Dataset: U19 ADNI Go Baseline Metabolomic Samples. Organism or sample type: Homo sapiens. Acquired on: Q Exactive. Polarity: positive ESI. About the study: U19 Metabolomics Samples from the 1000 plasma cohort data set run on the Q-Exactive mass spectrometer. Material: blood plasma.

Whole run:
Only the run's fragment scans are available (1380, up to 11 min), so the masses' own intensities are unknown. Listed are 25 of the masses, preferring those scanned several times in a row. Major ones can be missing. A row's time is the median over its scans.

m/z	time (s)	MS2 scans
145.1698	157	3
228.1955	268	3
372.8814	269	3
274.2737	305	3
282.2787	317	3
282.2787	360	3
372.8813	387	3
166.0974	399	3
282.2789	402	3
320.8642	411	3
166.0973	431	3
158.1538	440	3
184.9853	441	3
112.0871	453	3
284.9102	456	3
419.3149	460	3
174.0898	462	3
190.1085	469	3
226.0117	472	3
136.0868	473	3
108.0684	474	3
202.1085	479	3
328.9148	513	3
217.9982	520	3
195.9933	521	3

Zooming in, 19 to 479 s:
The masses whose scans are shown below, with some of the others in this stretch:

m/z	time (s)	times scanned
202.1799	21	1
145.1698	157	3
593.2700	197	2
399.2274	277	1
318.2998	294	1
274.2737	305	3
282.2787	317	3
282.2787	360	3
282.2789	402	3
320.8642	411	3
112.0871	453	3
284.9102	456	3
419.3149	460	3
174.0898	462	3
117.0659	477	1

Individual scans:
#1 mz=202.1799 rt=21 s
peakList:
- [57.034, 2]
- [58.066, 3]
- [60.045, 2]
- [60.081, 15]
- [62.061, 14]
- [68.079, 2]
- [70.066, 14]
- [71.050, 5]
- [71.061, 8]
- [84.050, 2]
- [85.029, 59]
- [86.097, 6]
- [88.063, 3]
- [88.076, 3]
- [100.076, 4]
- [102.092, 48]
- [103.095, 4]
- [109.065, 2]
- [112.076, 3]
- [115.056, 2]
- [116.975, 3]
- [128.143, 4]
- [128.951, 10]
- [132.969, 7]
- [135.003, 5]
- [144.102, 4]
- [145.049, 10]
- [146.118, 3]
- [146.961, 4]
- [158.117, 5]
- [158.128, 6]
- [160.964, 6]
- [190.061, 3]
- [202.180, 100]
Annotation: The ion is C11H24NO2+. (p = 0.92).
Peak formulas, by exact mass: m/z 58.066 C3H8N+ | m/z 60.081 C3H10N+ | m/z 62.061 C2H8NO+ | m/z 70.066 C4H8N+ | m/z 71.050 C4H7O+ | m/z 85.029 C4H5O2+ | m/z 86.097 C5H12N+ | m/z 88.076 C4H10NO+ | m/z 100.076 C5H10NO+ | m/z 102.092 C5H12NO+ | m/z 128.143 C8H18N+ loss of C3H6O2 | m/z 144.102 C7H14NO2+ loss of C4H10 | m/z 146.118 C7H16NO2+ loss of C4H8 | m/z 158.117 C8H16NO2+ loss of C3H8 | m/z 202.180 precursor

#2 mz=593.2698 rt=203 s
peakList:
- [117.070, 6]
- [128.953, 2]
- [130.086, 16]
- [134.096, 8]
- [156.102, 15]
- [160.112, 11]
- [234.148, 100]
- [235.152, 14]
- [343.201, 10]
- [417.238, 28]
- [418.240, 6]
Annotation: Ion C29H41N2O11+, likely [M+H]+ of C29H40N2O11; structure open. (p = 0.98).
Structure candidates for C29H40N2O11 [M+H]+, most likely first: CCOC(=O)C(CCc1ccccc1)NC(C)C(=O)N1C(C(=O)OC2OC(C(=O)O)C(O)C(O)C2O)CC2CCCC21: 0.48 | CCOC(=O)C(CCc1ccccc1)NC(C)C(=O)N1C2CCC(CC2)C1C(=O)OC1OC(C(=O)O)C(O)C(O)C1O (in silico): 0.04 | something else: 0.48
Peak formulas, by exact mass: m/z 117.070 C9H9+ | m/z 130.086 C6H12NO2+ | m/z 134.096 C9H12N+ | m/z 156.102 C8H14NO2+ | m/z 160.112 C11H14N+ | m/z 234.148 C14H20NO2+ | m/z 343.201 C20H27N2O3+ | m/z 417.238 C23H33N2O5+

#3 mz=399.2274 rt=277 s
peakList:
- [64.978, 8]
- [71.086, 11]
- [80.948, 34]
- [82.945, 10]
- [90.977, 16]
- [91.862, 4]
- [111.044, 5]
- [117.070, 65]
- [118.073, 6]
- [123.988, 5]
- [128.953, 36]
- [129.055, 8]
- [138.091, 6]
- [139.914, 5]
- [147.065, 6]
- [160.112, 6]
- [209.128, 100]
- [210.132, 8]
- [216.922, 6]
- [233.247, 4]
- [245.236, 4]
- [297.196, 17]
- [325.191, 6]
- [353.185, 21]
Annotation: The ion is C23H31N2O4+. (p = 0.99).
Peak formulas, by exact mass: m/z 71.086 C5H11+ | m/z 111.044 C6H7O2+ | m/z 117.070 C9H9+ | m/z 129.055 C6H9O3+ | m/z 138.091 C8H12NO+ | m/z 147.065 C6H11O4+ | m/z 160.112 C11H14N+ | m/z 209.128 C11H17N2O2+ | m/z 297.196 C19H25N2O+ | m/z 325.191 C20H25N2O2+ loss of C3H6O2

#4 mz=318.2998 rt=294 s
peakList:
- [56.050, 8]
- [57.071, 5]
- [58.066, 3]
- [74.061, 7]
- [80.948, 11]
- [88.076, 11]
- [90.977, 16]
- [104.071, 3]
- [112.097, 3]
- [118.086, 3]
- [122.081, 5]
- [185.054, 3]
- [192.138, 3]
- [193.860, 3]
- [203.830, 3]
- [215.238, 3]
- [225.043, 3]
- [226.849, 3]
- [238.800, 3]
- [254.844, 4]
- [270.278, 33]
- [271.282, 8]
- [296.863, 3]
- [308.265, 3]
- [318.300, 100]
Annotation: The ion is C18H40NO3+. (p = 0.93).
Peak formulas, by exact mass: m/z 56.050 C3H6N+ | m/z 57.071 C4H9+ | m/z 58.066 C3H8N+ | m/z 74.061 C3H8NO+ | m/z 88.076 C4H10NO+ | m/z 104.071 C4H10NO2+ | m/z 118.086 C5H12NO2+ | m/z 122.081 C4H12NO3+ | m/z 215.238 C14H31O+ | m/z 270.278 C17H36NO+ loss of CH4O2 | m/z 318.300 precursor

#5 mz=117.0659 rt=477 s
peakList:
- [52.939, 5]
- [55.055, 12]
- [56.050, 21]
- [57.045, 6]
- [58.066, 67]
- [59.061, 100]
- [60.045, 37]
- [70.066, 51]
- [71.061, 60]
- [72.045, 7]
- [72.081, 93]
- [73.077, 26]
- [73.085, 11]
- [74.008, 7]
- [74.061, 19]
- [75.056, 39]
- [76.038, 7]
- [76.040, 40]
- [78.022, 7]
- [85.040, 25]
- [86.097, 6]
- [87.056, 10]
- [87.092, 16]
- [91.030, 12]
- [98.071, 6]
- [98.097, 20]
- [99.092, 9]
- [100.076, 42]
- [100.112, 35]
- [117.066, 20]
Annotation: The ion is C4H9N2O2+. (p = 1.00).
Peak formulas, by exact mass: m/z 56.050 C3H6N+ loss of CH3NO2 | m/z 57.045 C2H5N2+ loss of C2H4O2 | m/z 58.066 C3H8N+ loss of CHNO2 | m/z 59.061 C2H7N2+ loss of C2H2O2 | m/z 60.045 C2H6NO+ loss of C2H3NO | m/z 71.061 C3H7N2+ loss of CH2O2 | m/z 72.045 C3H6NO+ loss of CH3NO | m/z 73.077 C3H9N2+ loss of CO2 | m/z 74.061 C3H8NO+ loss of HNCO | m/z 75.056 C2H7N2O+ loss of C2H2O | m/z 76.040 C2H6NO2+ loss of C2H3N | m/z 85.040 C3H5N2O+ loss of CH4O | m/z 87.056 C3H7N2O+ loss of CH2O | m/z 117.066 precursor

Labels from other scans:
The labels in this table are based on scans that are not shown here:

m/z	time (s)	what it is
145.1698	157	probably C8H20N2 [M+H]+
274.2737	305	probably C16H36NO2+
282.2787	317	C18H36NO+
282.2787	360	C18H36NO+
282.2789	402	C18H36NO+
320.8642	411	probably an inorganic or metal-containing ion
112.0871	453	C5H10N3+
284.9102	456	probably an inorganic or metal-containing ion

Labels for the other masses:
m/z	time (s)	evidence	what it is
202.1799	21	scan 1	C11H24NO2+
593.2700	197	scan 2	probably C29H40N2O11 [M+H]+
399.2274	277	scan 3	C23H31N2O4+
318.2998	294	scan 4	C18H40NO3+
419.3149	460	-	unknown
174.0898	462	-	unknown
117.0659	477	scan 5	C4H9N2O2+